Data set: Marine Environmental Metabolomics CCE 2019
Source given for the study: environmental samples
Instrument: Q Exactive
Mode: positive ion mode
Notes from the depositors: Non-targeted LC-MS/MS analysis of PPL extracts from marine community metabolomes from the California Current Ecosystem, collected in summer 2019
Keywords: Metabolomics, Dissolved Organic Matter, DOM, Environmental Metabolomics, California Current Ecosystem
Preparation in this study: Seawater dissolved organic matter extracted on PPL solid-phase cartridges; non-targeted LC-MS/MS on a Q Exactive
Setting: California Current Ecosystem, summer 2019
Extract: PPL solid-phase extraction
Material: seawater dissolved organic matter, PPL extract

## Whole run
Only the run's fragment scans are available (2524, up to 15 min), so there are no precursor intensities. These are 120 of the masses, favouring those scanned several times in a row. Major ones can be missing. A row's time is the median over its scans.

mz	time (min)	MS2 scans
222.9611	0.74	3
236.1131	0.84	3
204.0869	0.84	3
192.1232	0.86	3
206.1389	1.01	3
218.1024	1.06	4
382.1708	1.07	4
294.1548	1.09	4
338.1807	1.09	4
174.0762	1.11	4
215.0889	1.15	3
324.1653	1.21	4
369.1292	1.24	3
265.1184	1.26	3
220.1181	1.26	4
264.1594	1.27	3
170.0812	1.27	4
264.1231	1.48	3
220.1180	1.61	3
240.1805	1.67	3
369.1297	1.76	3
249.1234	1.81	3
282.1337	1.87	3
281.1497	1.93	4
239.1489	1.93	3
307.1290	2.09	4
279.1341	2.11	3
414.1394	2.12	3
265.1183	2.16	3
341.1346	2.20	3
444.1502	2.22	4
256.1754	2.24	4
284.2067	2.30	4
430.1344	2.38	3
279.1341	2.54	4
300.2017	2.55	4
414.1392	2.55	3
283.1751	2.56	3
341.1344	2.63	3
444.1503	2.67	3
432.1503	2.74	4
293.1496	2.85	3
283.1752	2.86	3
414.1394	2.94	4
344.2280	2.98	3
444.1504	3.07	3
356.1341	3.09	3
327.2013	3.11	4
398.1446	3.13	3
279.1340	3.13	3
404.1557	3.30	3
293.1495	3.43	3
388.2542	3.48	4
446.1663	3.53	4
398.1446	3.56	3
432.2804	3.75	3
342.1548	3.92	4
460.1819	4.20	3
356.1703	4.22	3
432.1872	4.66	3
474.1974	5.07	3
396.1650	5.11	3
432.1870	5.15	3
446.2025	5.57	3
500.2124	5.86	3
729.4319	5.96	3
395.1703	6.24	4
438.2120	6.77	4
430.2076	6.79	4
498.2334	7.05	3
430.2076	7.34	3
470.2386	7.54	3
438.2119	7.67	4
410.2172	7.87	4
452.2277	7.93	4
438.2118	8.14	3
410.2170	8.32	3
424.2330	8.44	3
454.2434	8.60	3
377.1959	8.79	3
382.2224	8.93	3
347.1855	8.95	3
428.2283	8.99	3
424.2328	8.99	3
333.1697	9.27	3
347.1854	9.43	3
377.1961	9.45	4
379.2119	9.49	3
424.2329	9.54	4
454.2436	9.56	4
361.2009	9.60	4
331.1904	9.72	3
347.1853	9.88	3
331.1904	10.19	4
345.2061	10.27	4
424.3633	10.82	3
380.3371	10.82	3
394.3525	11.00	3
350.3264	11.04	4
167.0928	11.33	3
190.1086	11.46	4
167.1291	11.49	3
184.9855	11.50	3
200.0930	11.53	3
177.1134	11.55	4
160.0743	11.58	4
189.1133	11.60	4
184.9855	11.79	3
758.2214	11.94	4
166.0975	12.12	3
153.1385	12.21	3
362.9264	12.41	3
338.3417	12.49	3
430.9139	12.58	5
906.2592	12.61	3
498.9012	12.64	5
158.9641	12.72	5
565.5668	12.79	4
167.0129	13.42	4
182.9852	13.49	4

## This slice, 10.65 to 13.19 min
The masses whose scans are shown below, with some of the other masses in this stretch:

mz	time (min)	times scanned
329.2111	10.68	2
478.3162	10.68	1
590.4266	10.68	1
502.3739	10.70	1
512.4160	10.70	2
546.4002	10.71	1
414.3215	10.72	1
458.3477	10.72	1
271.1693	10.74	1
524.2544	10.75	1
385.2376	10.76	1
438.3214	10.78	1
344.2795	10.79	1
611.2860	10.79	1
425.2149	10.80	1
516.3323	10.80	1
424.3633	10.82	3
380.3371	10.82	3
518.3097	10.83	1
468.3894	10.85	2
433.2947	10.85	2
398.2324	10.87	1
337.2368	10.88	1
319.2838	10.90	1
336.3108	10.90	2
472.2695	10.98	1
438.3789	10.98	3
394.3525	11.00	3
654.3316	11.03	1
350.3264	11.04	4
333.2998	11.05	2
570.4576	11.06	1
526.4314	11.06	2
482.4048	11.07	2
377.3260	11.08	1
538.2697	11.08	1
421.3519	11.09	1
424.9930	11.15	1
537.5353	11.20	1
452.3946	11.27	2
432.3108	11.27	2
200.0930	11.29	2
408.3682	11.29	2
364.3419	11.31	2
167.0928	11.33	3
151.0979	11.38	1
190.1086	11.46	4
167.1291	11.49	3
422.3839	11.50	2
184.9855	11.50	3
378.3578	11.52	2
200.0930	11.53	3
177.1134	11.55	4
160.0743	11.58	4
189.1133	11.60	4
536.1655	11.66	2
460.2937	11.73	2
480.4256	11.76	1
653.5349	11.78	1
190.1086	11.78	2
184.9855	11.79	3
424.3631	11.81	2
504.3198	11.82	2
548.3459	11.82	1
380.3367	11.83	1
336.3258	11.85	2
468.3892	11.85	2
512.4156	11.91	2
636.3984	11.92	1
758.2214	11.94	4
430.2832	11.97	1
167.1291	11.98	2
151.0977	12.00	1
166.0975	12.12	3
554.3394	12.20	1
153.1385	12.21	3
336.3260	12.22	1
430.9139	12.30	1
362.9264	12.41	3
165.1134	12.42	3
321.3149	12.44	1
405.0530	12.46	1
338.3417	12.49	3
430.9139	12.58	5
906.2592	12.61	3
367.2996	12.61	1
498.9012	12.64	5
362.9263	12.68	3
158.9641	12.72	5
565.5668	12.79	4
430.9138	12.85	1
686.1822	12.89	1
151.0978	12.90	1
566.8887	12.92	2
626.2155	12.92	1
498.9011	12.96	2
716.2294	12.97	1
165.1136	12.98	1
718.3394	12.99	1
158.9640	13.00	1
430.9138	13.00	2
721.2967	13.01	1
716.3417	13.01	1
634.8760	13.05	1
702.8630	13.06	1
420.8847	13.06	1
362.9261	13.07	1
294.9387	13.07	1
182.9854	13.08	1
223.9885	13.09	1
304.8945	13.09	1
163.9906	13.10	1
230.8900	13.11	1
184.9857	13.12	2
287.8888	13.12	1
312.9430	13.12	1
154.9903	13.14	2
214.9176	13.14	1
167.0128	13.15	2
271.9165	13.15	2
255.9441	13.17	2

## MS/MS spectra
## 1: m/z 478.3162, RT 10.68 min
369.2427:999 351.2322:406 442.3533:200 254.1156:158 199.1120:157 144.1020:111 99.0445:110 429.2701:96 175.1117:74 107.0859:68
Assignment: Likely formula C27H40O6 ([M+NH4]+, ion C27H44NO6+).
Annotated peaks: 369.2427: C24H33O3+ | 351.2322: C24H31O2+ | 254.1156: C13H18O5+• | 199.1120: C14H15O+ | 175.1117: C12H15O+ | 107.0859: C8H11+ | 99.0445: C5H7O2+

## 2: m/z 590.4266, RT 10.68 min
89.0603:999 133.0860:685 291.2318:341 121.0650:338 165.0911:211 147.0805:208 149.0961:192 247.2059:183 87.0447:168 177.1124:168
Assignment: Tentatively CCCCCCCCCc1ccc(OCCOCCOCCOCCOCCOCCOCCOCCO)cc1 or a related isomer (C31H56O9, [M+NH4]+). Class: Phenol ethers.
Ranked candidates for C31H56O9 [M+NH4]+: CCCCCCCCCc1ccc(OCCOCCOCCOCCOCCOCCOCCOCCO)cc1 0.30 | CCCCCCC(C)(C)c1ccc(OCCOCCOCCOCCOCCOCCOCCOCCO)cc1 0.20 | none of these 0.50
Annotated peaks: 247.2059: C17H27O+ | 165.0911: C10H13O2+ | 149.0961: C10H13O+ | 147.0805: C10H11O+ | 121.0650: C8H9O+ | 87.0447: C4H7O2+

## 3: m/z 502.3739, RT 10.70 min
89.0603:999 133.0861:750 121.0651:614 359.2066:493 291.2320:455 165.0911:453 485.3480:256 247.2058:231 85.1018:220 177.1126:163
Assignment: Likely formula C27H48O7 ([M+NH4]+, ion C27H52NO7+). Class: Benzene and substituted derivatives.
Ranked candidates for C27H48O7 [M+NH4]+: CCCCCCC(C)(C)c1ccc(OCCOCCOCCOCCOCCOCCO)cc1 0.21 | CCCCCCCCCc1ccc(OCCOCCOCCOCCOCCOCCO)cc1 0.14 | none of these 0.65
Annotated peaks: 485.3480: C27H49O7+ (loss of NH3) | 247.2058: C17H27O+ | 165.0911: C10H13O2+ | 121.0651: C8H9O+ | 85.1018: C6H13+

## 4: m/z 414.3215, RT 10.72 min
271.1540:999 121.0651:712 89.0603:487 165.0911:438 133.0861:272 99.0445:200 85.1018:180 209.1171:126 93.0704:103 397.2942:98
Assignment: Likely formula C23H40O5 ([M+NH4]+, ion C23H44NO5+).
Annotated peaks: 271.1540: C14H23O5+ (loss of C9H21N) | 209.1171: C12H17O3+ | 165.0911: C10H13O2+ | 121.0651: C8H9O+ | 99.0445: C5H7O2+ | 93.0704: C7H9+ | 85.1018: C6H13+

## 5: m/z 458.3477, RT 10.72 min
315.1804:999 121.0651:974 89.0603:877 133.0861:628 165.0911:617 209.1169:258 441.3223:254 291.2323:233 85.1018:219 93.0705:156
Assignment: Likely formula C25H44O6 ([M+NH4]+, ion C25H48NO6+). Class: Benzene and substituted derivatives.
Ranked candidates for C25H44O6 [M+NH4]+: CCCCCCC(C)(C)c1ccc(OCCOCCOCCOCCOCCO)cc1 0.28 | CCCCCCCCCc1ccc(OCCOCCOCCOCCOCCO)cc1 0.14 | none of these 0.58
Annotated peaks: 441.3223: C25H45O6+ (loss of NH3) | 315.1804: C16H27O6+ (loss of C9H21N) | 165.0911: C10H13O2+ | 121.0651: C8H9O+ | 93.0705: C7H9+ | 85.1018: C6H13+

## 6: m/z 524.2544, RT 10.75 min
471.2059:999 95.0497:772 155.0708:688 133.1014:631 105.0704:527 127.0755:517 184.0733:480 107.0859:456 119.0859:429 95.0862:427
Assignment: Small ions: 155.0708 C8H11O3+, 133.1014 C10H13+, 127.0755 C7H11O2+, 119.0859 C9H11+, 107.0859 C8H11+, 105.0704 C8H9+, 95.0862 C7H11+, 95.0497 C6H7O+. Formula: undetermined. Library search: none.

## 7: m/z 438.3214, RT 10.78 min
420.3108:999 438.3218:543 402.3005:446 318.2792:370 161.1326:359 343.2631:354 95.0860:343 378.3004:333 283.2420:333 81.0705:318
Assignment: Composition C25H44NO5+; not identified further.
Annotated peaks: 438.3218: precursor | 402.3005: C25H40NO3+ (loss of 2 H2O) | 161.1326: C12H17+ | 95.0860: C7H11+ | 81.0705: C6H9+

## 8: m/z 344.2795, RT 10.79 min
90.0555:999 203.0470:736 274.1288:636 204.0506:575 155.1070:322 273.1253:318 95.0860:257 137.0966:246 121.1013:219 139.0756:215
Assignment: Tentative composition C19H38NO4+.
Annotated peaks: 155.1070: C9H15O2+ (loss of C10H23NO2) | 139.0756: C8H11O2+ | 137.0966: C9H13O+ | 121.1013: C9H13+ | 95.0860: C7H11+ | 90.0555: C3H8NO2+

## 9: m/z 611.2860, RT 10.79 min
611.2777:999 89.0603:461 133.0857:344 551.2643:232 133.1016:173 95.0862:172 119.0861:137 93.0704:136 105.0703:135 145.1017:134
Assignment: Small ions: 145.1017 C11H13+, 133.1016 C10H13+, 119.0861 C9H11+, 105.0703 C8H9+, 95.0862 C7H11+, 93.0704 C7H9+, 89.0603 C4H9O2+. Often a marker: 89.0603 (polyethylene glycol unit); isomers are possible. Formula: undetermined. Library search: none.

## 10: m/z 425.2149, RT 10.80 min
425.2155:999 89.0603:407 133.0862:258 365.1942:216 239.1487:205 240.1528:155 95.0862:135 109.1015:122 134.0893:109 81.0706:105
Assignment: Likely formula C20H34O8 ([M+Na]+, ion C20H34NaO8+). A better scan would help confirm this.
Annotated peaks: 425.2155: precursor | 365.1942: C18H30NaO6+ (loss of C2H4O2) | 133.0862: C6H13O3+ | 109.1015: C8H13+ | 95.0862: C7H11+ | 89.0603: C4H9O2+ | 81.0706: C6H9+

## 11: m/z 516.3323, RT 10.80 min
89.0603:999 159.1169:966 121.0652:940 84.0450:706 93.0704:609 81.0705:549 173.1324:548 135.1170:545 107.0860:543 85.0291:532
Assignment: Tentative composition C30H46NO6+.
Annotated peaks: 173.1324: C13H17+ | 159.1169: C12H15+ | 135.1170: C10H15+ | 121.0652: C8H9O+ | 107.0860: C8H11+ | 93.0704: C7H9+ | 85.0291: C4H5O2+ | 84.0450: C4H6NO+ | 81.0705: C6H9+

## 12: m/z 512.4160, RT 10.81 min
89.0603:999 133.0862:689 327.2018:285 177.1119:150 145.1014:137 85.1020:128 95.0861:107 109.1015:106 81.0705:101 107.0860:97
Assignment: Tentative composition C26H58NO8+. A better scan would help confirm this.
Ranked candidates for C26H54O8 [M+NH4]+: Dodecylheptaglycol, CCCCCCCCCCCCOCCOCCOCCOCCOCCOCCOCCO 0.15 | none of these 0.85
Annotated peaks: 327.2018: C14H31O8+ (loss of C12H27N) | 177.1119: C8H17O4+ | 145.1014: C11H13+ | 133.0862: C6H13O3+ | 109.1015: C8H13+ | 107.0860: C8H11+ | 95.0861: C7H11+ | 89.0603: C4H9O2+ | 85.1020: C6H13+ | 81.0705: C6H9+

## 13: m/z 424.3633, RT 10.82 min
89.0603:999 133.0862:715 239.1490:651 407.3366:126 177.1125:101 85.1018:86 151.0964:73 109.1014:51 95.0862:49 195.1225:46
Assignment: Likely Laureth-5, CCCCCCCCCCCCOCCOCCOCCOCCOCCO or a close isomer (C22H46O6, [M+NH4]+). Class: Organooxygen compounds.
Annotated peaks: 239.1490: C10H23O6+ (loss of C12H27N) | 195.1225: C8H19O5+ | 151.0964: C6H15O4+ | 109.1014: C8H13+ | 95.0862: C7H11+ | 85.1018: C6H13+

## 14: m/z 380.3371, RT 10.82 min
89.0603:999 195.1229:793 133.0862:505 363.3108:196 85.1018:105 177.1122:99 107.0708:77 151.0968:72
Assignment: Likely 3,6,9,12-Tetraoxatetracosan-1-ol, CCCCCCCCCCCCOCCOCCOCCOCCO or a close isomer (C20H42O5, [M+NH4]+). Class: Organooxygen compounds.
Annotated peaks: 363.3108: C20H43O5+ (loss of NH3) | 195.1229: C8H19O5+ (loss of C12H27N) | 151.0968: C6H15O4+ | 107.0708: C4H11O3+ | 85.1018: C6H13+

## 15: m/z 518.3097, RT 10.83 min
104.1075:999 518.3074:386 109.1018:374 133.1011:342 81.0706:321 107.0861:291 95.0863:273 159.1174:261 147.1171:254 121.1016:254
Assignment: Tentative composition C27H45NNaO7+. Another ion of the same compound would help confirm this.
Annotated peaks: 518.3074: precursor | 159.1174: C12H15+ | 147.1171: C11H15+ | 133.1011: C10H13+ | 121.1016: C9H13+ | 109.1018: C8H13+ | 107.0861: C8H11+ | 104.1075: C5H14NO+ | 95.0863: C7H11+ | 81.0706: C6H9+

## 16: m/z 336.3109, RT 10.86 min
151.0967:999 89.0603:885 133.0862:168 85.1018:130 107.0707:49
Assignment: Likely Triethylene Glycol Monododecyl Ether, CCCCCCCCCCCCOCCOCCOCCO or a close isomer (C18H38O4, [M+NH4]+). Class: Organooxygen compounds.
Annotated peaks: 151.0967: C6H15O4+ (loss of C12H27N) | 107.0707: C4H11O3+ | 85.1018: C6H13+

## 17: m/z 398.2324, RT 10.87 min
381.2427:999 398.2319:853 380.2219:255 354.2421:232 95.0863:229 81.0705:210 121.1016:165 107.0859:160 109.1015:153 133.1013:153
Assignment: Tentative composition C24H32NO4+.
Annotated peaks: 398.2319: precursor | 133.1013: C10H13+ | 121.1016: C9H13+ | 109.1015: C8H13+ | 107.0859: C8H11+ | 95.0863: C7H11+ | 81.0705: C6H9+

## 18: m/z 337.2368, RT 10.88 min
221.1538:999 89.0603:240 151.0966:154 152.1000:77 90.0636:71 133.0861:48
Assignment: Likely formula C20H32O4 ([M+H]+, ion C20H33O4+).
Annotated peaks: 221.1538: C14H21O2+ (loss of C6H12O2) | 151.0966: C6H15O4+ (loss of C14H18)

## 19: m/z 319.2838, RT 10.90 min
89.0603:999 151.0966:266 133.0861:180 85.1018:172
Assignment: Elutes with scan 16, and the two masses fit one molecule, C18H38O4, as [M+NH4]+ there and [M+H]+ here. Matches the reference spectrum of Triethylene Glycol Monododecyl Ether. Formula C18H38O4, ion [M+H]+, structure CCCCCCCCCCCCOCCOCCOCCO. Chain isomers are possible.
Annotated peaks: 151.0966: C6H15O4+ (loss of C12H24) | 85.1018: C6H13+

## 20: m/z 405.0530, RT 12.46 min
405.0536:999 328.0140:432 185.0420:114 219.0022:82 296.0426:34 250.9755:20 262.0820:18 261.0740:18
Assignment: Likely formula C24H18ClS2 ([M]+, ion C24H18ClS2+).

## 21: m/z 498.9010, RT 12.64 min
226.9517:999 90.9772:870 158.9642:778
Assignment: Reads as salt cluster ion.

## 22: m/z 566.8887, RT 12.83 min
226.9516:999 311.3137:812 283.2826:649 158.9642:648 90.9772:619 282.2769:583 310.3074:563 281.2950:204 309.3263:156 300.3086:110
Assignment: Reads as salt cluster ion.

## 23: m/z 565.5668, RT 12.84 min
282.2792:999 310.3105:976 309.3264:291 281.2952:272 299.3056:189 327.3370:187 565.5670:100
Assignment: Likely N-[2-(hexadecanoylamino)ethyl]octadecanamide, CCCCCCCCCCCCCCCCCC(=O)NCCNC(=O)CCCCCCCCCCCCCCC or a close isomer (C36H72N2O2, [M+H]+).

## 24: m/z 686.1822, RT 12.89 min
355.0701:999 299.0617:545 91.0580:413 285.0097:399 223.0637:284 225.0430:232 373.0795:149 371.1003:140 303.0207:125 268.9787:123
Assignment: Reads as siloxane background ion.

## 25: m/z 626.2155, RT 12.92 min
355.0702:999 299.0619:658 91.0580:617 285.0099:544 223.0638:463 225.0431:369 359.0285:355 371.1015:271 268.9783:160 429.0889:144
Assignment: Reads as siloxane background ion.

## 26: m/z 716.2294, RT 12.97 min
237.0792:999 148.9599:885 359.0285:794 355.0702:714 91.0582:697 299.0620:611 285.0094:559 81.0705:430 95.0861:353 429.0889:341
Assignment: Reads as siloxane background ion. A better scan would help confirm this.

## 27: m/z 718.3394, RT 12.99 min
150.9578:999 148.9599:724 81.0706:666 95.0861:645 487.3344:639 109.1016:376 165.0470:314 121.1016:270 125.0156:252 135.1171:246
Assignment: Small ions: 135.1171 C10H15+, 121.1016 C9H13+, 109.1016 C8H13+, 95.0861 C7H11+, 81.0706 C6H9+. Formula: undetermined. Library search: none.

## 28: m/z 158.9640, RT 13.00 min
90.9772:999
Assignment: Reads as salt cluster ion. A better scan would help confirm this.

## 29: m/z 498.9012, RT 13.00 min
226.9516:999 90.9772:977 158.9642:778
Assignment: Reads as salt cluster ion.

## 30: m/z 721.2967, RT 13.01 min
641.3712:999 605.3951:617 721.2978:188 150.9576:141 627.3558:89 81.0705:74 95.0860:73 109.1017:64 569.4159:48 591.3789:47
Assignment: Small ions: 109.1017 C8H13+, 95.0860 C7H11+, 81.0705 C6H9+. Formula: undetermined. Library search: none.

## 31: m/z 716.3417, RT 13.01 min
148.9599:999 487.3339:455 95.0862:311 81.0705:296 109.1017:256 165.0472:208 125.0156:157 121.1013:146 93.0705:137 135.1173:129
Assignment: Small ions: 135.1173 C10H15+, 121.1013 C9H13+, 109.1017 C8H13+, 95.0862 C7H11+, 93.0705 C7H9+, 81.0705 C6H9+. Formula: undetermined. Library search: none.

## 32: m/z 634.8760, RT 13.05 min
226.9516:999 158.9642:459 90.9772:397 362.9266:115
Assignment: Reads as salt cluster ion.

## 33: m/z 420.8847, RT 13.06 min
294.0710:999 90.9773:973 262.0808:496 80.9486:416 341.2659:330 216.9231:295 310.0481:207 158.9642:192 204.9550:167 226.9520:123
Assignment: Likely salt cluster ion: C5H5O10ClNa7+.

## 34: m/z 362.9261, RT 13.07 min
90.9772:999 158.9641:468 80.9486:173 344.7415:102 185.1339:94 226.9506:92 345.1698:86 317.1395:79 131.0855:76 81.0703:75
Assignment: Reads as salt cluster ion.

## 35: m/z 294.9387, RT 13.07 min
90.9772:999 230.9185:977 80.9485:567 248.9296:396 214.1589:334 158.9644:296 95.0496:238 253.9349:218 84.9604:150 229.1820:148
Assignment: Reads as salt cluster ion. A better scan would help confirm this.

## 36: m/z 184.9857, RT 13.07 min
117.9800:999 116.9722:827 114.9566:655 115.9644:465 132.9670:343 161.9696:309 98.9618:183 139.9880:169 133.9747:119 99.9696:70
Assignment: Reads as inorganic or metal-containing ion.

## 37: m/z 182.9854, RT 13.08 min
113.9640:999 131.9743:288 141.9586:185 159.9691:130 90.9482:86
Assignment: Reads as inorganic or metal-containing ion.

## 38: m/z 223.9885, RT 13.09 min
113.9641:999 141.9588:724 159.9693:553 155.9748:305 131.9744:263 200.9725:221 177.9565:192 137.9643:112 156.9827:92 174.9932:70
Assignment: Reads as inorganic or metal-containing ion.

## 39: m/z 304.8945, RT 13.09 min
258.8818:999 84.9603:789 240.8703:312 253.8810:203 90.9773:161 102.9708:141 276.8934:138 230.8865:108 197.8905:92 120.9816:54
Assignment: Reads as inorganic or metal-containing ion.

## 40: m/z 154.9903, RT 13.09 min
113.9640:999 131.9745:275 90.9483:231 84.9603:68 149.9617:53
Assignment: Reads as inorganic or metal-containing ion.

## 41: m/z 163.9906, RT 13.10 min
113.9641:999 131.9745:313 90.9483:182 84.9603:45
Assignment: Reads as inorganic or metal-containing ion.

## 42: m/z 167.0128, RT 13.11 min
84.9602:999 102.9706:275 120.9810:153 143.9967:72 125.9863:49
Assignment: Reads as inorganic or metal-containing ion.

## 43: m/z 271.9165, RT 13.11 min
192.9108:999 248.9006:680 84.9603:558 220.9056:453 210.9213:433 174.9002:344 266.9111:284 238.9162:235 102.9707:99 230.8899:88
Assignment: Reads as inorganic or metal-containing ion.

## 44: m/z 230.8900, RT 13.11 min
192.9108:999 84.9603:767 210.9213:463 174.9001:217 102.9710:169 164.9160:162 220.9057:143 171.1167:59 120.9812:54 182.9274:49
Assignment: Reads as inorganic or metal-containing ion.

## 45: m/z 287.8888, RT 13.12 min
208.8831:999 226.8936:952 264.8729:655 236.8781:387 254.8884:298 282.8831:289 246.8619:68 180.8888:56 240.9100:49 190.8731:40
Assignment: Reads as inorganic or metal-containing ion.

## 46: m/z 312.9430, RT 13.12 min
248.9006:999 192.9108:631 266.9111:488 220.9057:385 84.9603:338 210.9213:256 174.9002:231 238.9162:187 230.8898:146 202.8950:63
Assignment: Reads as inorganic or metal-containing ion.

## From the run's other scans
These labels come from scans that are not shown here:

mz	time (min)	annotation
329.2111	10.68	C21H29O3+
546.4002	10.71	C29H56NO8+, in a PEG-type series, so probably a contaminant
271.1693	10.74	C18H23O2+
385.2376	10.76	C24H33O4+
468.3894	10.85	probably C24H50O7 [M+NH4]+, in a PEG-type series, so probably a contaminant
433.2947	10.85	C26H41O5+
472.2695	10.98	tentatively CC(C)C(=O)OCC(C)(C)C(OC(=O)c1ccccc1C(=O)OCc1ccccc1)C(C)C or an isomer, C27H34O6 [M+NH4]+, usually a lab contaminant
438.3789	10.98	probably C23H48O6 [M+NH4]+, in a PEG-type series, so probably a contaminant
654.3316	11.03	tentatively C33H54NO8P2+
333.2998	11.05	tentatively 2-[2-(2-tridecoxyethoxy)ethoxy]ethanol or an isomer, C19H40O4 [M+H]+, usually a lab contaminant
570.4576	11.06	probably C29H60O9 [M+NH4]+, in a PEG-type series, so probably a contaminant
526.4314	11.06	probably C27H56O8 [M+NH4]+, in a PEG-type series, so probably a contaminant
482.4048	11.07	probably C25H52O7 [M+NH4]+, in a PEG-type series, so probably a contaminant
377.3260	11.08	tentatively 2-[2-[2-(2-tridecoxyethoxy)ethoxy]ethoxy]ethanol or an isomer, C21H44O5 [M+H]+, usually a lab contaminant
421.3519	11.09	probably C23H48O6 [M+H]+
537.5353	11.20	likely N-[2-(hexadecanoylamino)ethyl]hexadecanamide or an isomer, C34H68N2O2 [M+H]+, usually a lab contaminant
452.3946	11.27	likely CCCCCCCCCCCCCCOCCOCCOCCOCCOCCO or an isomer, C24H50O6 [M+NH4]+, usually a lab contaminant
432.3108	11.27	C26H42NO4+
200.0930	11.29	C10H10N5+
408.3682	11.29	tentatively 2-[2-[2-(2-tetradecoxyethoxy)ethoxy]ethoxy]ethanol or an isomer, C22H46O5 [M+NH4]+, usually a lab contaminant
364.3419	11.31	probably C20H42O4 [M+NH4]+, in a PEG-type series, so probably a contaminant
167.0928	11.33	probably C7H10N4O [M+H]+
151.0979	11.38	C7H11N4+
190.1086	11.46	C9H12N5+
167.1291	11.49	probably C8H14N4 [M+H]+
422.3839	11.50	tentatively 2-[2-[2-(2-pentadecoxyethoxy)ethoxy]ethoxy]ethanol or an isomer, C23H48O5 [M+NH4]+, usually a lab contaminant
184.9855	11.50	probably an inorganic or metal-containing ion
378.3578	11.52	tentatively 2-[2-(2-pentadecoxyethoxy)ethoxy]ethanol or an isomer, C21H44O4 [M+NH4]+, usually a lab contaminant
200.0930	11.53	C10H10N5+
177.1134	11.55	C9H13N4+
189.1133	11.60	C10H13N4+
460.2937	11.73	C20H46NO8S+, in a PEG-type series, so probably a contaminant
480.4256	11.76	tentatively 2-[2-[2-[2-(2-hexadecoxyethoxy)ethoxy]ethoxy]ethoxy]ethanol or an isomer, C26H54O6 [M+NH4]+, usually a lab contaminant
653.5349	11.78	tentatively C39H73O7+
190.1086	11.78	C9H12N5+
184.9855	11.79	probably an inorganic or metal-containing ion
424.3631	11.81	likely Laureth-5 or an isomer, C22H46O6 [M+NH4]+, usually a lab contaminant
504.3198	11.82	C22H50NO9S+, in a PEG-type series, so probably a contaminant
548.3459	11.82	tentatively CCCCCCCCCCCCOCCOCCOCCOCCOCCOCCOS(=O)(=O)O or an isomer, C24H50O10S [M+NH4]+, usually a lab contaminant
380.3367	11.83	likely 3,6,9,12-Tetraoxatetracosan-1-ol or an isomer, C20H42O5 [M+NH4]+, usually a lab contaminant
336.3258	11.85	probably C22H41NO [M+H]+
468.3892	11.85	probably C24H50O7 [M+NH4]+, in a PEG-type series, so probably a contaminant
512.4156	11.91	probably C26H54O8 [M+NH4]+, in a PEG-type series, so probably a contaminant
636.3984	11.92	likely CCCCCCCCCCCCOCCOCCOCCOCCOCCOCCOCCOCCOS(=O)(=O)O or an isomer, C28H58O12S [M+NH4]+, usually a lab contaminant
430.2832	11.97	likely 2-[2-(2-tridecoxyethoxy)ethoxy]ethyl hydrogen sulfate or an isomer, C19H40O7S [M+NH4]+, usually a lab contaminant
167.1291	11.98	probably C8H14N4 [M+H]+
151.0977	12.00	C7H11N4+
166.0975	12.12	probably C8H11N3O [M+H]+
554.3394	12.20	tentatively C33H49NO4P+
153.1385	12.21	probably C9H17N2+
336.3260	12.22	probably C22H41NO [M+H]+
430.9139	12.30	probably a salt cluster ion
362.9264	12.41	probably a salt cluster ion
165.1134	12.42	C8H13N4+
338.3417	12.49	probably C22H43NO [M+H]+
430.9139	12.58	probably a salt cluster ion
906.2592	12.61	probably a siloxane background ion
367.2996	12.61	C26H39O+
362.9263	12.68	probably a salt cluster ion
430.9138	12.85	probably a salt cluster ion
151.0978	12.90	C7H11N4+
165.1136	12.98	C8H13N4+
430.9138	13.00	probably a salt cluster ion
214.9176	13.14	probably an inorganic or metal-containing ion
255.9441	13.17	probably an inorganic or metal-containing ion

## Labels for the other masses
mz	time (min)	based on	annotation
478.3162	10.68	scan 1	probably C27H40O6 [M+NH4]+
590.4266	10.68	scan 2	tentatively CCCCCCCCCc1ccc(OCCOCCOCCOCCOCCOCCOCCOCCO)cc1 or an isomer, C31H56O9 [M+NH4]+, usually a lab contaminant
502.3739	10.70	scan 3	probably C27H48O7 [M+NH4]+, in a PEG-type series, so probably a contaminant
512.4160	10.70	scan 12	tentatively C26H58NO8+, in a PEG-type series, so probably a contaminant
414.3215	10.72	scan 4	probably C23H40O5 [M+NH4]+, in a PEG-type series, so probably a contaminant
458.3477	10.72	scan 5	probably C25H44O6 [M+NH4]+, in a PEG-type series, so probably a contaminant
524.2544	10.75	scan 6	no label
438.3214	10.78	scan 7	C25H44NO5+
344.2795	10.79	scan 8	tentatively C19H38NO4+
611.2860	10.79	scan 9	no label
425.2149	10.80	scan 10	probably C20H34O8 [M+Na]+
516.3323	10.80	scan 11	tentatively C30H46NO6+
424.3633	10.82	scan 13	likely Laureth-5 or an isomer, C22H46O6 [M+NH4]+, usually a lab contaminant
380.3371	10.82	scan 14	likely 3,6,9,12-Tetraoxatetracosan-1-ol or an isomer, C20H42O5 [M+NH4]+, usually a lab contaminant
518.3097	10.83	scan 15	tentatively C27H45NNaO7+
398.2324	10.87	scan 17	tentatively C24H32NO4+
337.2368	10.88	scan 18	probably C20H32O4 [M+H]+
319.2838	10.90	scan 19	putatively Triethylene Glycol Monododecyl Ether or an isomer, C18H38O4 [M+H]+, usually a lab contaminant
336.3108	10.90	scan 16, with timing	probably [M+NH4]+ of the molecule that gives 319.2838 (putatively Triethylene Glycol Monododecyl Ether or an isomer), usually a lab contaminant
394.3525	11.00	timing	probably [M+NH4]+ of the molecule that gives 377.3260 (C21H44O5), usually a lab contaminant
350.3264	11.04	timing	probably [M+NH4]+ of the molecule that gives 333.2998 (tentatively 2-[2-(2-tridecoxyethoxy)ethoxy]ethanol or an isomer), usually a lab contaminant
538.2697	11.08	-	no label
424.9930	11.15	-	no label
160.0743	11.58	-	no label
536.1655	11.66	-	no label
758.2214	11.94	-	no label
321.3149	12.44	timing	probably [M+H-NH3]+ of the molecule that gives 338.3417 (C22H43NO)
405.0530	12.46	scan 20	probably C24H18ClS2 [M]+
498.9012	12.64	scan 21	probably a salt cluster ion
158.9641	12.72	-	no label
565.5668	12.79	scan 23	likely N-[2-(hexadecanoylamino)ethyl]octadecanamide or an isomer, C36H72N2O2 [M+H]+, usually a lab contaminant
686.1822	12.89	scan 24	probably a siloxane background ion
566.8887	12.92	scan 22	probably a salt cluster ion
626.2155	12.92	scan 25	probably a siloxane background ion
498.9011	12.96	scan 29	probably a salt cluster ion
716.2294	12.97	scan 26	probably a siloxane background ion
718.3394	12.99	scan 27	no label
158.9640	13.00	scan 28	probably a salt cluster ion
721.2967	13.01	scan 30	no label
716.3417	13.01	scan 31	no label
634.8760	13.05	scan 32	probably a salt cluster ion
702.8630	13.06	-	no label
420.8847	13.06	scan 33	probably a salt cluster ion
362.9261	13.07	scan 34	probably a salt cluster ion
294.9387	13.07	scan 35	probably a salt cluster ion
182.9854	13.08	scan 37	probably an inorganic or metal-containing ion
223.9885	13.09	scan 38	probably an inorganic or metal-containing ion
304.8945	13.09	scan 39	probably an inorganic or metal-containing ion
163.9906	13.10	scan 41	probably an inorganic or metal-containing ion
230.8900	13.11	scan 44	probably an inorganic or metal-containing ion
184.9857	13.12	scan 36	probably an inorganic or metal-containing ion
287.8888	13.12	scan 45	probably an inorganic or metal-containing ion
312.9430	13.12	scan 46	probably an inorganic or metal-containing ion
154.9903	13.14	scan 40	probably an inorganic or metal-containing ion
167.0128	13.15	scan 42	probably an inorganic or metal-containing ion
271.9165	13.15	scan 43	probably an inorganic or metal-containing ion

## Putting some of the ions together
- At 10.90 min, 2 masses probably come from one molecule, putatively Triethylene Glycol Monododecyl Ether or an isomer (C18H38O4), usually a lab contaminant: 319.2838 [M+H]+ and 336.3108 [M+NH4]+.
- At 11.05 min, 2 masses probably come from one molecule, tentatively 2-[2-(2-tridecoxyethoxy)ethoxy]ethanol or an isomer (C19H40O4), usually a lab contaminant: 333.2998 [M+H]+ and 350.3264 [M+NH4]+.
- At 11.08 min, 2 masses probably come from one molecule, tentatively 2-[2-[2-(2-tridecoxyethoxy)ethoxy]ethoxy]ethanol or an isomer (C21H44O5), usually a lab contaminant: 377.3260 [M+H]+ and 394.3525 [M+NH4]+.
- At 12.49 min, 2 masses probably come from one molecule, C22H43NO: 338.3417 [M+H]+ and 321.3149 [M+H-NH3]+.